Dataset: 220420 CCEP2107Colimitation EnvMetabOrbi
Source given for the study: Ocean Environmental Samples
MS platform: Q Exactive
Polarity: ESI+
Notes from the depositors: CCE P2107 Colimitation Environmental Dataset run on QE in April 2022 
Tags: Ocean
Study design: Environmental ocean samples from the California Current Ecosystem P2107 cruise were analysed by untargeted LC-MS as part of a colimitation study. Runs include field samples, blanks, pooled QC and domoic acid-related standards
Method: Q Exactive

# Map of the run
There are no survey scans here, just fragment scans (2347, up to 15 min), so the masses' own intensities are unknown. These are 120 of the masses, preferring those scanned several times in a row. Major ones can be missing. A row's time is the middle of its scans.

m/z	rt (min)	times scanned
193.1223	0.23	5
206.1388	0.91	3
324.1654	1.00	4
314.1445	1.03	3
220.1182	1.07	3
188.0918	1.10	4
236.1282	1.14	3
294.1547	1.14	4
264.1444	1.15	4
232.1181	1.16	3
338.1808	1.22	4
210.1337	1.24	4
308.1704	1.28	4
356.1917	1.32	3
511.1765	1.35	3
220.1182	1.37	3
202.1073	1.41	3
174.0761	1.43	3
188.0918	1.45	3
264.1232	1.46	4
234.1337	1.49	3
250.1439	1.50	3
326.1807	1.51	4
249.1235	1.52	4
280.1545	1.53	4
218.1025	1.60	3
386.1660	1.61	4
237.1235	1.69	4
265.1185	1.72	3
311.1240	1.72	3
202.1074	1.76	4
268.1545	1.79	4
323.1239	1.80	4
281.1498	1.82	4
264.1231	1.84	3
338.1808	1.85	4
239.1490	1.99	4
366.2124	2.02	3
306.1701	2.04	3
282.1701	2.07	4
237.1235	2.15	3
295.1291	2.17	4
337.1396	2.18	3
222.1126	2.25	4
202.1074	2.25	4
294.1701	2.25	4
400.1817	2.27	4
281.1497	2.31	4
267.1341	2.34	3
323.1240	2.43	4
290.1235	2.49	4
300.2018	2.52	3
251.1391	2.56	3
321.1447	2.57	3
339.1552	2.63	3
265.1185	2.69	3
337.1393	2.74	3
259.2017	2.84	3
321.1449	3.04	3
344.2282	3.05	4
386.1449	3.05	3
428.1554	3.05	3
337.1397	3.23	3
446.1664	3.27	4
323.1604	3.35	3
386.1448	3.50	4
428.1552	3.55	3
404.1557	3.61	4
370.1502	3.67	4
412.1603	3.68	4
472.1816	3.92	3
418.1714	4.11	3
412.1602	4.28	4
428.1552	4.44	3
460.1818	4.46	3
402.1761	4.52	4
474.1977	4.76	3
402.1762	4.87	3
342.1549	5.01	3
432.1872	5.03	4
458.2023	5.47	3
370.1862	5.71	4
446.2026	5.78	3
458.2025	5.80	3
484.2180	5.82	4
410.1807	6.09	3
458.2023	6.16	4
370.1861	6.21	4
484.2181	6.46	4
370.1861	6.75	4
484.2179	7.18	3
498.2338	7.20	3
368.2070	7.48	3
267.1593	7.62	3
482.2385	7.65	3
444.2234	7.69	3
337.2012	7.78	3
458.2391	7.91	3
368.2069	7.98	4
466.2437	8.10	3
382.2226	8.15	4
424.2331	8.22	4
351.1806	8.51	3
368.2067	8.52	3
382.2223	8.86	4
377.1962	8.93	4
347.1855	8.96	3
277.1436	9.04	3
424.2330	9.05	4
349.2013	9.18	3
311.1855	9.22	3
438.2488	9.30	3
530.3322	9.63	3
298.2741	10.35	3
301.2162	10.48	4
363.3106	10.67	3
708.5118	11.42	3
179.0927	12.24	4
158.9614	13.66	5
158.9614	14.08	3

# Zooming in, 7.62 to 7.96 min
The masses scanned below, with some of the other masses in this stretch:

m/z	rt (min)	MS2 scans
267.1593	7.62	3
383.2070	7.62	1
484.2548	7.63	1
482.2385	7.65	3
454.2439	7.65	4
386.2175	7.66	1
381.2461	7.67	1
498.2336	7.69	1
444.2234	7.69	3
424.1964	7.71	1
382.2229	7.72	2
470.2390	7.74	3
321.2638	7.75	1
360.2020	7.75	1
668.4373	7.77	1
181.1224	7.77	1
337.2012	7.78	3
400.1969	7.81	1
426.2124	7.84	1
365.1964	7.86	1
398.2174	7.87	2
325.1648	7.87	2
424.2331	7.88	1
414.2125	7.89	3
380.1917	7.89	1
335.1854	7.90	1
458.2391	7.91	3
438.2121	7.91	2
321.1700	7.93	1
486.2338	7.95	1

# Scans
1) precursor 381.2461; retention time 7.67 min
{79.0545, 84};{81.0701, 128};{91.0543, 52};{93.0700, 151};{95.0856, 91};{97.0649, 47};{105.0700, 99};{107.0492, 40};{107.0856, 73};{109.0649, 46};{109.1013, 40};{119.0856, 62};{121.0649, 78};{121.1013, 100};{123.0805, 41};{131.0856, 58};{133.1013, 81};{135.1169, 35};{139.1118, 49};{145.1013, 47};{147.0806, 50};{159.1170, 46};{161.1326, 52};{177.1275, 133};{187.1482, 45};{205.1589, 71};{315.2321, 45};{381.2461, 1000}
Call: Candidate ion formulas, none certain: C22H37O3S+, score 0.55. Under C22H37O3S+: assigned ions: 315.2321 C21H31O2+, 205.1589 C14H21O+, 187.1482 C14H19+, 177.1275 C12H17O+, 161.1326 C12H17+, 159.1170 C12H15+, 147.0806 C10H11O+, 145.1013 C11H13+, 139.1118 C9H15O+, 135.1169 C10H15+, 133.1013 C10H13+, 131.0856 C10H11+, 123.0805 C8H11O+, 121.1013 C9H13+, 121.0649 C8H9O+, 119.0856 C9H11+, 109.1013 C8H13+, 109.0649 C7H9O+, 107.0856 C8H11+, 107.0492 C7H7O+, 105.0700 C8H9+, 97.0649 C6H9O+, 95.0856 C7H11+, 93.0700 C7H9+, 91.0543 C7H7+, 81.0701 C6H9+, 79.0545 C6H7+.

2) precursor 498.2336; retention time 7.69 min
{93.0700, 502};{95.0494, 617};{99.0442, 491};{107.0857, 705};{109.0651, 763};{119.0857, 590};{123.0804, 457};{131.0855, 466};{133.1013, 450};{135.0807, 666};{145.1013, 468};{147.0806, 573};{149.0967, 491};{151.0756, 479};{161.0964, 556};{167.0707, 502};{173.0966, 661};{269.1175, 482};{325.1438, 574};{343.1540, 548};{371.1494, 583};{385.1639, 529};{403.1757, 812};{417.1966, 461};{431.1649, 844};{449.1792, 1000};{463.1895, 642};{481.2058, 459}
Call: Ion formula C24H36NO10+; adduct and structure open.
Fragment ions:
403.1757 C22H27O7+
385.1639 C22H25O6+
371.1494 C21H23O6+
269.1175 C17H17O3+
173.0966 C12H13O+
167.0707 C9H11O3+
161.0964 C11H13O+
151.0756 C9H11O2+
149.0967 C10H13O+
147.0806 C10H11O+
145.1013 C11H13+
135.0807 C9H11O+
133.1013 C10H13+
131.0855 C10H11+
123.0804 C8H11O+
119.0857 C9H11+
109.0651 C7H9O+
107.0857 C8H11+
99.0442 C5H7O2+
95.0494 C6H7O+
93.0700 C7H9+

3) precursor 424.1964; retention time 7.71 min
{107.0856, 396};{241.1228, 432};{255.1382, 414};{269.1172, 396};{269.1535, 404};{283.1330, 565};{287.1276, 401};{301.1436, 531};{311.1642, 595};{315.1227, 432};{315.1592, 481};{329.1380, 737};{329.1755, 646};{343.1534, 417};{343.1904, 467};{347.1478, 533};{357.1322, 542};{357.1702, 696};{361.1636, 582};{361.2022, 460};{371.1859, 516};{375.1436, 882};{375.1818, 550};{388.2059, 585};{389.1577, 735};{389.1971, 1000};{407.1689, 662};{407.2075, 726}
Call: C21H30NO8+; most likely C21H26O8 as [M+NH4]+. No structure assigned.
Fragment ions:
375.1436 C20H23O7+
343.1534 C20H23O5+
329.1755 C20H25O4+ loss of CH5NO4
329.1380 C19H21O5+
315.1592 C19H23O4+
315.1227 C18H19O5+
311.1642 C20H23O3+
301.1436 C18H21O4+
287.1276 C17H19O4+
283.1330 C18H19O3+
269.1535 C18H21O2+
255.1382 C17H19O2+
241.1228 C16H17O2+
107.0856 C8H11+

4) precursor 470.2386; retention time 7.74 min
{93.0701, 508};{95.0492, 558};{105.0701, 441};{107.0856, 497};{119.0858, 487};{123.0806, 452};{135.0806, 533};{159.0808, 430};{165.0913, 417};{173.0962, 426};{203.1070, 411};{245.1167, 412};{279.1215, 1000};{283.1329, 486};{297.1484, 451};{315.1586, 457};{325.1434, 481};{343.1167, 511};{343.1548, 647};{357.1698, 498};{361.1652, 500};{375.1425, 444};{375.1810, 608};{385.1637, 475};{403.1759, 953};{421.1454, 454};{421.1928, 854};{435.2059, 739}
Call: C23H36NO9+; most likely C23H32O9 as [M+NH4]+. No structure assigned.
Fragment ions:
403.1759 C22H27O7+
375.1810 C21H27O6+
361.1652 C20H25O6+
357.1698 C21H25O5+
343.1548 C20H23O5+
325.1434 C20H21O4+
245.1167 C15H17O3+
203.1070 C13H15O2+
173.0962 C12H13O+
165.0913 C10H13O2+
159.0808 C11H11O+
135.0806 C9H11O+
123.0806 C8H11O+
119.0858 C9H11+
107.0856 C8H11+
105.0701 C8H9+
95.0492 C6H7O+
93.0701 C7H9+

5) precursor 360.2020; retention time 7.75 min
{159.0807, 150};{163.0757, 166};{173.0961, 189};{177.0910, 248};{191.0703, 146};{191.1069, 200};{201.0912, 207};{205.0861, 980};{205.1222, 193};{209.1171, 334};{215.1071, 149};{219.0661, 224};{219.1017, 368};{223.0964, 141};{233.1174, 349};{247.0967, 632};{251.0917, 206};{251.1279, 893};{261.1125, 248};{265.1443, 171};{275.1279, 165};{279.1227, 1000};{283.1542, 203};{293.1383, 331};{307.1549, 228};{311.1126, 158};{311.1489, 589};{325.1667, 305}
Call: Probably not a sample metabolite as such: calcium adduct ion, CaC12H33N4O4Na+.

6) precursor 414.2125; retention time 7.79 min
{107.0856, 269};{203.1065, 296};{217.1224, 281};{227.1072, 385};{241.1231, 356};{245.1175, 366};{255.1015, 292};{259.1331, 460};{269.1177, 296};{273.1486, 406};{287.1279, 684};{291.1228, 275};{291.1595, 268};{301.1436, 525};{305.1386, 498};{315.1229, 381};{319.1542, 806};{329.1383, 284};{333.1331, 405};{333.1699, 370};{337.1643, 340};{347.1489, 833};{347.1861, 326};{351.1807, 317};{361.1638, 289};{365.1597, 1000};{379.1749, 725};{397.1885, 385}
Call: C20H32NO8+; most likely C20H28O8 as [M+NH4]+. No structure assigned.
Fragment ions:
379.1749 C20H27O7+ loss of H2O + NH3
365.1597 C19H25O7+
351.1807 C19H27O6+ loss of CH5NO2
347.1489 C19H23O6+
337.1643 C18H25O6+ loss of C2H7NO2
333.1699 C19H25O5+
333.1331 C18H21O6+
329.1383 C19H21O5+
319.1542 C18H23O5+
315.1229 C18H19O5+
305.1386 C17H21O5+
301.1436 C18H21O4+
291.1595 C17H23O4+
287.1279 C17H19O4+
273.1486 C17H21O3+
269.1177 C17H17O3+
227.1072 C15H15O2+
217.1224 C14H17O2+
203.1065 C13H15O2+
107.0856 C8H11+

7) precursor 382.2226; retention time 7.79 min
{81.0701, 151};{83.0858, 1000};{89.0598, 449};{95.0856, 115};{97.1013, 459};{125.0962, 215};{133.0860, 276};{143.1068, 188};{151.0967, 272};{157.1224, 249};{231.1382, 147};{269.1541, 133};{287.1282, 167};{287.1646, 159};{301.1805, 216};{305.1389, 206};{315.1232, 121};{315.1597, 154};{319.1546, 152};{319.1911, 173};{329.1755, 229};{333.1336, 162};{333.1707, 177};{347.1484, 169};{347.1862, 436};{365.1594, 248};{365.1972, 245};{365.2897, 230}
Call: C20H32NO6+; most likely C20H28O6 as [M+NH4]+. No structure assigned.
Fragment ions:
365.1972 C20H29O6+ loss of NH3
347.1862 C20H27O5+ loss of H2O + NH3
333.1707 C19H25O5+
329.1755 C20H25O4+ loss of 2 H2O + NH3
319.1911 C19H27O4+ loss of CH5NO2
319.1546 C18H23O5+
315.1597 C19H23O4+
305.1389 C17H21O5+
301.1805 C19H25O3+
287.1646 C18H23O3+
287.1282 C17H19O4+
269.1541 C18H21O2+
231.1382 C15H19O2+
157.1224 C9H17O2+
151.0967 C6H15O4+
143.1068 C8H15O2+
133.0860 C6H13O3+
125.0962 C8H13O+
97.1013 C7H13+
95.0856 C7H11+
89.0598 C4H9O2+
83.0858 C6H11+
81.0701 C6H9+

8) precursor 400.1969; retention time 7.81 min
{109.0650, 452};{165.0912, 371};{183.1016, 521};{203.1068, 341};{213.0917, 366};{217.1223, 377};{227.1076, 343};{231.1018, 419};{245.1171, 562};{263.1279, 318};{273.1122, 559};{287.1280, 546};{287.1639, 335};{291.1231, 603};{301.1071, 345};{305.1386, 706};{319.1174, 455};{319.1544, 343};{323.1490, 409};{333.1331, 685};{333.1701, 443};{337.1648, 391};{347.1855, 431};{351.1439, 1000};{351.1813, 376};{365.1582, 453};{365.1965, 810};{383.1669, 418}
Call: C19H30NO8+; most likely C19H26O8 as [M+NH4]+. No structure assigned.
Fragment ions:
351.1439 C18H23O7+
337.1648 C18H25O6+ loss of CH5NO2
333.1331 C18H21O6+
323.1490 C17H23O6+ loss of C2H7NO2
319.1544 C18H23O5+
319.1174 C17H19O6+
305.1386 C17H21O5+
301.1071 C17H17O5+
291.1231 C16H19O5+
287.1639 C18H23O3+
287.1280 C17H19O4+
273.1122 C16H17O4+
263.1279 C15H19O4+
217.1223 C14H17O2+
213.0917 C14H13O2+
203.1068 C13H15O2+
183.1016 C10H15O3+
165.0912 C10H13O2+
109.0650 C7H9O+

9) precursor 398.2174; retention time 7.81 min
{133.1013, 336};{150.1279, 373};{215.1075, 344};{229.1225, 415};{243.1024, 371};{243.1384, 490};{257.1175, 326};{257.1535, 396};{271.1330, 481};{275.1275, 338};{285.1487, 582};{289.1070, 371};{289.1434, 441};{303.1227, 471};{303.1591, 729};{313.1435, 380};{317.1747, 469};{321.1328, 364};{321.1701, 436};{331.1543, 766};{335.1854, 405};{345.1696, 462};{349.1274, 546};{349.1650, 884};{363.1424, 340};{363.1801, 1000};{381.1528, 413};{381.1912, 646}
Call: Ion formula C20H32NO7+; adduct and structure open.
Fragment ions:
381.1912 C20H29O7+ loss of NH3
363.1801 C20H27O6+ loss of H2O + NH3
349.1650 C19H25O6+
345.1696 C20H25O5+ loss of 2 H2O + NH3
335.1854 C19H27O5+ loss of CH5NO2
331.1543 C19H23O5+
321.1701 C18H25O5+ loss of C2H7NO2
321.1328 C17H21O6+
317.1747 C19H25O4+
313.1435 C19H21O4+
303.1591 C18H23O4+
303.1227 C17H19O5+
289.1434 C17H21O4+
285.1487 C18H21O3+
271.1330 C17H19O3+
257.1535 C17H21O2+
215.1075 C14H15O2+
150.1279 C10H16N+
133.1013 C10H13+

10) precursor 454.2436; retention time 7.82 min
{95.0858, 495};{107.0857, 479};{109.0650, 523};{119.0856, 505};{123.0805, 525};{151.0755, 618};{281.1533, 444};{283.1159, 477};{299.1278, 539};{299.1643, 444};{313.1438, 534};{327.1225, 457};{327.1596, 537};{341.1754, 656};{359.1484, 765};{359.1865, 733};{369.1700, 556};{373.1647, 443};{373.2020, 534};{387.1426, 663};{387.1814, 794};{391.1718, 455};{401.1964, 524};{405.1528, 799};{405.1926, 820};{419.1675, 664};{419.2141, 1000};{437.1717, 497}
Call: C23H36NO8+; most likely C23H32O8 as [M+NH4]+. No structure assigned.
Fragment ions:
401.1964 C23H29O6+ loss of 2 H2O + NH3
387.1814 C22H27O6+
373.2020 C22H29O5+
373.1647 C21H25O6+
369.1700 C22H25O5+
359.1865 C21H27O5+
359.1484 C20H23O6+
341.1754 C21H25O4+
327.1596 C20H23O4+
151.0755 C9H11O2+
123.0805 C8H11O+
119.0856 C9H11+
109.0650 C7H9O+
107.0857 C8H11+
95.0858 C7H11+

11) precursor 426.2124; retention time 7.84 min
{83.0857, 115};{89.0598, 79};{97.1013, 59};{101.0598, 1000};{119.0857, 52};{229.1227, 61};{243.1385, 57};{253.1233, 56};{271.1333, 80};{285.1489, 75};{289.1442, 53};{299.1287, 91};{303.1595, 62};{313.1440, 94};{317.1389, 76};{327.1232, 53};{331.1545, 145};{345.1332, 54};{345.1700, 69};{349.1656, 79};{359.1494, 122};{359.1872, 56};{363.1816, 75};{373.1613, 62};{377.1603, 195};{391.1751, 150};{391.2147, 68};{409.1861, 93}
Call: C21H32NO8+; most likely C21H28O8 as [M+NH4]+. No structure assigned.
Fragment ions:
409.1861 C21H29O8+ loss of NH3
391.1751 C21H27O7+ loss of H2O + NH3
377.1603 C20H25O7+
363.1816 C20H27O6+ loss of CH5NO2
359.1494 C20H23O6+
349.1656 C19H25O6+ loss of C2H7NO2
345.1700 C20H25O5+
345.1332 C19H21O6+
331.1545 C19H23O5+
327.1232 C19H19O5+
317.1389 C18H21O5+
313.1440 C19H21O4+
303.1595 C18H23O4+
299.1287 C18H19O4+
289.1442 C17H21O4+
285.1489 C18H21O3+
243.1385 C16H19O2+
229.1227 C15H17O2+
119.0857 C9H11+
101.0598 C5H9O2+
97.1013 C7H13+
89.0598 C4H9O2+
83.0857 C6H11+

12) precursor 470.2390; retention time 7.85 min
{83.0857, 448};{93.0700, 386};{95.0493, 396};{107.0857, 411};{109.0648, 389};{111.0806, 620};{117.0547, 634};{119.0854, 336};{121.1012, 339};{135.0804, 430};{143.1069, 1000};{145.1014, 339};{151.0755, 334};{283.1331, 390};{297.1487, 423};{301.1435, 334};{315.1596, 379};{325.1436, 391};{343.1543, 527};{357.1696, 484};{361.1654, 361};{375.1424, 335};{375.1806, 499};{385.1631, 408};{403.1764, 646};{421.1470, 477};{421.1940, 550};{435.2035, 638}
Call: C23H36NO9+; most likely C23H32O9 as [M+NH4]+. No structure assigned.
Fragment ions:
403.1764 C22H27O7+
375.1806 C21H27O6+
361.1654 C20H25O6+
357.1696 C21H25O5+
343.1543 C20H23O5+
325.1436 C20H21O4+
151.0755 C9H11O2+
145.1014 C11H13+
143.1069 C8H15O2+
135.0804 C9H11O+
121.1012 C9H13+
119.0854 C9H11+
117.0547 C5H9O3+
111.0806 C7H11O+
109.0648 C7H9O+
107.0857 C8H11+
95.0493 C6H7O+
93.0700 C7H9+
83.0857 C6H11+

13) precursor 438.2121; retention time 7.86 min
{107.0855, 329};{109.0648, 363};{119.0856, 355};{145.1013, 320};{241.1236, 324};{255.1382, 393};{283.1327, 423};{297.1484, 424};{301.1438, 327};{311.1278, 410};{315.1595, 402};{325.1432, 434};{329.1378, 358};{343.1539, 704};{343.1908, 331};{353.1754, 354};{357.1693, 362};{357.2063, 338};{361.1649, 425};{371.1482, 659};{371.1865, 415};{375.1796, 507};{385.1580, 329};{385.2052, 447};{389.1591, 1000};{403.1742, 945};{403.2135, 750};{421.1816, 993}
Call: C22H32NO8+; most likely C22H28O8 as [M+NH4]+. No structure assigned.
Fragment ions:
389.1591 C21H25O7+
375.1796 C21H27O6+ loss of CH5NO2
361.1649 C20H25O6+ loss of C2H7NO2
357.1693 C21H25O5+
343.1908 C21H27O4+ loss of CH5NO4
343.1539 C20H23O5+
329.1378 C19H21O5+
325.1432 C20H21O4+
315.1595 C19H23O4+
311.1278 C19H19O4+
301.1438 C18H21O4+
297.1484 C19H21O3+
255.1382 C17H19O2+
145.1013 C11H13+
119.0856 C9H11+
109.0648 C7H9O+
107.0855 C8H11+

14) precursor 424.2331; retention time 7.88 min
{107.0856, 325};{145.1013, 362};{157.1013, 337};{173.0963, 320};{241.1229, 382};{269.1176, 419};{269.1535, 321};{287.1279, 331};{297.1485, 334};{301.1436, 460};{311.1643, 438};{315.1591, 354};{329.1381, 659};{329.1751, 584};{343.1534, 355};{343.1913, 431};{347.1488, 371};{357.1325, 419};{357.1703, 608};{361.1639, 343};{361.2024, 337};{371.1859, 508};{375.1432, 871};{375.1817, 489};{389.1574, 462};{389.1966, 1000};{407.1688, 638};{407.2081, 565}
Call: C22H34NO7+; most likely C22H30O7 as [M+NH4]+. No structure assigned.
Fragment ions:
407.2081 C22H31O7+ loss of NH3
389.1966 C22H29O6+ loss of H2O + NH3
375.1817 C21H27O6+
371.1859 C22H27O5+ loss of 2 H2O + NH3
361.2024 C21H29O5+ loss of CH5NO2
361.1639 C20H25O6+
357.1703 C21H25O5+
347.1488 C19H23O6+
343.1913 C21H27O4+
343.1534 C20H23O5+
329.1751 C20H25O4+
329.1381 C19H21O5+
315.1591 C19H23O4+
311.1643 C20H23O3+
297.1485 C19H21O3+
173.0963 C12H13O+
157.1013 C12H13+
145.1013 C11H13+
107.0856 C8H11+

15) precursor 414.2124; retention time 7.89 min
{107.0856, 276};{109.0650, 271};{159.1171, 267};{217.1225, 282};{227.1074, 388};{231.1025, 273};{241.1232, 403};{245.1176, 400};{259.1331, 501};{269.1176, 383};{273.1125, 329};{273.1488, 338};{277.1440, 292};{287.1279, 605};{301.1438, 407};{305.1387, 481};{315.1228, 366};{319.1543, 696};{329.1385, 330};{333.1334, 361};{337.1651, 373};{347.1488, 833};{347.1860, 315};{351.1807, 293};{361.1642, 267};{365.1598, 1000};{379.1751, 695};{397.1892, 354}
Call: C20H32NO8+; most likely C20H28O8 as [M+NH4]+. No structure assigned.
Fragment ions:
379.1751 C20H27O7+ loss of H2O + NH3
365.1598 C19H25O7+
361.1642 C20H25O6+ loss of 2 H2O + NH3
351.1807 C19H27O6+ loss of CH5NO2
347.1488 C19H23O6+
337.1651 C18H25O6+ loss of C2H7NO2
333.1334 C18H21O6+
329.1385 C19H21O5+
319.1543 C18H23O5+
315.1228 C18H19O5+
305.1387 C17H21O5+
301.1438 C18H21O4+
287.1279 C17H19O4+
277.1440 C16H21O4+
273.1488 C17H21O3+
269.1176 C17H17O3+
227.1074 C15H15O2+
217.1225 C14H17O2+
159.1171 C12H15+
109.0650 C7H9O+
107.0856 C8H11+

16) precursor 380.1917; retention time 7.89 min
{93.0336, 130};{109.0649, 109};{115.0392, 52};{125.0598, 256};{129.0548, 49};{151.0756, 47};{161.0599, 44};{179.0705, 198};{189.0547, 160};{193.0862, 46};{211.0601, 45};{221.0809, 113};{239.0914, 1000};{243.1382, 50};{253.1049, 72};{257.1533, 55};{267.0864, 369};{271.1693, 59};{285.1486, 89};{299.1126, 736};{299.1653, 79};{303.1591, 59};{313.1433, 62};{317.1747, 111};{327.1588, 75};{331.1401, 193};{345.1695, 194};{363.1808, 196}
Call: Ion formula probably C16H30NO9+. Another ion of the same compound would help confirm this.
Fragment ions:
331.1401 C15H23O8+
299.1126 C14H19O7+
267.0864 C13H15O6+
193.0862 C11H13O3+
189.0547 C11H9O3+
179.0705 C10H11O3+
161.0599 C10H9O2+
151.0756 C9H11O2+
129.0548 C6H9O3+
125.0598 C7H9O2+
115.0392 C5H7O3+
109.0649 C7H9O+
93.0336 C6H5O+

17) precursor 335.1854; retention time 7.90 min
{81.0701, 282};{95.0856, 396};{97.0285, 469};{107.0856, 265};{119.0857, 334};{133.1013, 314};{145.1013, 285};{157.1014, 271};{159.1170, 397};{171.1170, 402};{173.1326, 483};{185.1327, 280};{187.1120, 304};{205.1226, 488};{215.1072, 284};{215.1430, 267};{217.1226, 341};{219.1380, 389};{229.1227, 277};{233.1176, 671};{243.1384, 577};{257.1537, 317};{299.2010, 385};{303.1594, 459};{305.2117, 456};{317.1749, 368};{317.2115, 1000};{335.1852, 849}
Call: Ion formula C19H27O5+; adduct and structure open.
Fragment ions:
335.1852 C19H27O5+ (precursor)
317.1749 C19H25O4+ loss of H2O
303.1594 C18H23O4+ loss of CH4O
257.1537 C17H21O2+ loss of C2H6O3
243.1384 C16H19O2+ loss of C3H8O3
233.1176 C14H17O3+
229.1227 C15H17O2+
219.1380 C14H19O2+
217.1226 C14H17O2+
215.1430 C15H19O+
215.1072 C14H15O2+
205.1226 C13H17O2+
187.1120 C13H15O+
185.1327 C14H17+
173.1326 C13H17+
171.1170 C13H15+
159.1170 C12H15+
157.1014 C12H13+
145.1013 C11H13+
133.1013 C10H13+
119.0857 C9H11+
107.0856 C8H11+
97.0285 C5H5O2+
95.0856 C7H11+
81.0701 C6H9+

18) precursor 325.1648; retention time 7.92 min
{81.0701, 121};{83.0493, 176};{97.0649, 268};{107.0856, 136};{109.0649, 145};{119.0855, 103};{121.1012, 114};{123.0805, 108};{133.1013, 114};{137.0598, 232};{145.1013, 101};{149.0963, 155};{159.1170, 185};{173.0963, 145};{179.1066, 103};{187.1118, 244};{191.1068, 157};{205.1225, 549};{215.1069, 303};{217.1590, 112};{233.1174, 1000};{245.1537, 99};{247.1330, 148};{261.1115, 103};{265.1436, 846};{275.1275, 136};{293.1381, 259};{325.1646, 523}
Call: C17H25O6+; most likely C17H24O6 as [M+H]+. No structure assigned.
Fragment ions:
325.1646 C17H25O6+ (precursor)
293.1381 C16H21O5+ loss of CH4O
275.1275 C16H19O4+
265.1436 C15H21O4+ loss of C2H4O2
261.1115 C15H17O4+
247.1330 C15H19O3+ loss of C2H6O3
245.1537 C16H21O2+ loss of CH4O4
233.1174 C14H17O3+ loss of C3H8O3
217.1590 C15H21O+
215.1069 C14H15O2+
205.1225 C13H17O2+
191.1068 C12H15O2+
187.1118 C13H15O+
179.1066 C11H15O2+
173.0963 C12H13O+
159.1170 C12H15+
149.0963 C10H13O+
145.1013 C11H13+
137.0598 C8H9O2+
133.1013 C10H13+
123.0805 C8H11O+
121.1012 C9H13+
119.0855 C9H11+
109.0649 C7H9O+
107.0856 C8H11+
97.0649 C6H9O+
83.0493 C5H7O+
81.0701 C6H9+

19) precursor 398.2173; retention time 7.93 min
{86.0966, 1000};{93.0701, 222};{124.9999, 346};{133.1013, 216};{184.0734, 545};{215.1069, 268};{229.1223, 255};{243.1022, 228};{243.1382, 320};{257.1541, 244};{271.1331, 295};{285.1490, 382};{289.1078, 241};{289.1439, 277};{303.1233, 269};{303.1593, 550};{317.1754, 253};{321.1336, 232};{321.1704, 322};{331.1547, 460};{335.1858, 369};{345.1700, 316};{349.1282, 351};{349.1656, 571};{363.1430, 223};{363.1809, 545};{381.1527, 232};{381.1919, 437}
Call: Candidate ion formulas, none certain: C20H32NO7+, score 0.87. Under C20H32NO7+: peaks explained: 381.1919 C20H29O7+, 363.1809 C20H27O6+, 349.1656 C19H25O6+, 345.1700 C20H25O5+, 335.1858 C19H27O5+, 331.1547 C19H23O5+, 321.1704 C18H25O5+, 321.1336 C17H21O6+, 317.1754 C19H25O4+, 303.1593 C18H23O4+, 303.1233 C17H19O5+, 289.1439 C17H21O4+, 285.1490 C18H21O3+, 271.1331 C17H19O3+, 257.1541 C17H21O2+, 215.1069 C14H15O2+, 133.1013 C10H13+, 93.0701 C7H9+. Mass differences fit NH3 to 381.1919, H2O + NH3 to 363.1809.

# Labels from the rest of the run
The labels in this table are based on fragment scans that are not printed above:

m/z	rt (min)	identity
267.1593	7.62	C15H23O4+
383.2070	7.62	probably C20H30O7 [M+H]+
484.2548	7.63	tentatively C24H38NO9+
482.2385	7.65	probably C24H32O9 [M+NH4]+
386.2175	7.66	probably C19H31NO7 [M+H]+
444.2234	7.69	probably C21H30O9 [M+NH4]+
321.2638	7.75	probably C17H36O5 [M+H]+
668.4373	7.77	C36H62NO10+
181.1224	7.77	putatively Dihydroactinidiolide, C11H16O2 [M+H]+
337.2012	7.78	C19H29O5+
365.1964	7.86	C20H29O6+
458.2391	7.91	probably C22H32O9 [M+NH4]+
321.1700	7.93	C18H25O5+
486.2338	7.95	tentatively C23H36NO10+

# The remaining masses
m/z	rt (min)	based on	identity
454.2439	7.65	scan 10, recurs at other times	probably C23H32O8 [M+NH4]+ (perhaps background, or a peak's tail)
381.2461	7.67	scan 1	unknown
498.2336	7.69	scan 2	C24H36NO10+
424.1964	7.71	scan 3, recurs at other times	probably C21H26O8 [M+NH4]+ (perhaps background, or a peak's tail)
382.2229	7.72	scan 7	probably C20H28O6 [M+NH4]+
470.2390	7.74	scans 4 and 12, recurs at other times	probably C23H32O9 [M+NH4]+ (perhaps background, or a peak's tail)
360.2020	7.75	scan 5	probably a calcium adduct ion
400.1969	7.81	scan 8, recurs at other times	probably C19H26O8 [M+NH4]+ (perhaps background, or a peak's tail)
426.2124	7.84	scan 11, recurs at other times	probably C21H28O8 [M+NH4]+ (perhaps background, or a peak's tail)
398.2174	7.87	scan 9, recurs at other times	C20H32NO7+ (perhaps background, or a peak's tail)
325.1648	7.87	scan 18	probably C17H24O6 [M+H]+
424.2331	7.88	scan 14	probably C22H30O7 [M+NH4]+
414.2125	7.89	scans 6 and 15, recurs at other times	probably C20H28O8 [M+NH4]+ (perhaps background, or a peak's tail)
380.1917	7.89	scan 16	tentatively C16H30NO9+
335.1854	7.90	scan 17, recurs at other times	C19H27O5+ (perhaps background, or a peak's tail)
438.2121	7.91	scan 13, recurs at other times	probably C22H28O8 [M+NH4]+ (perhaps background, or a peak's tail)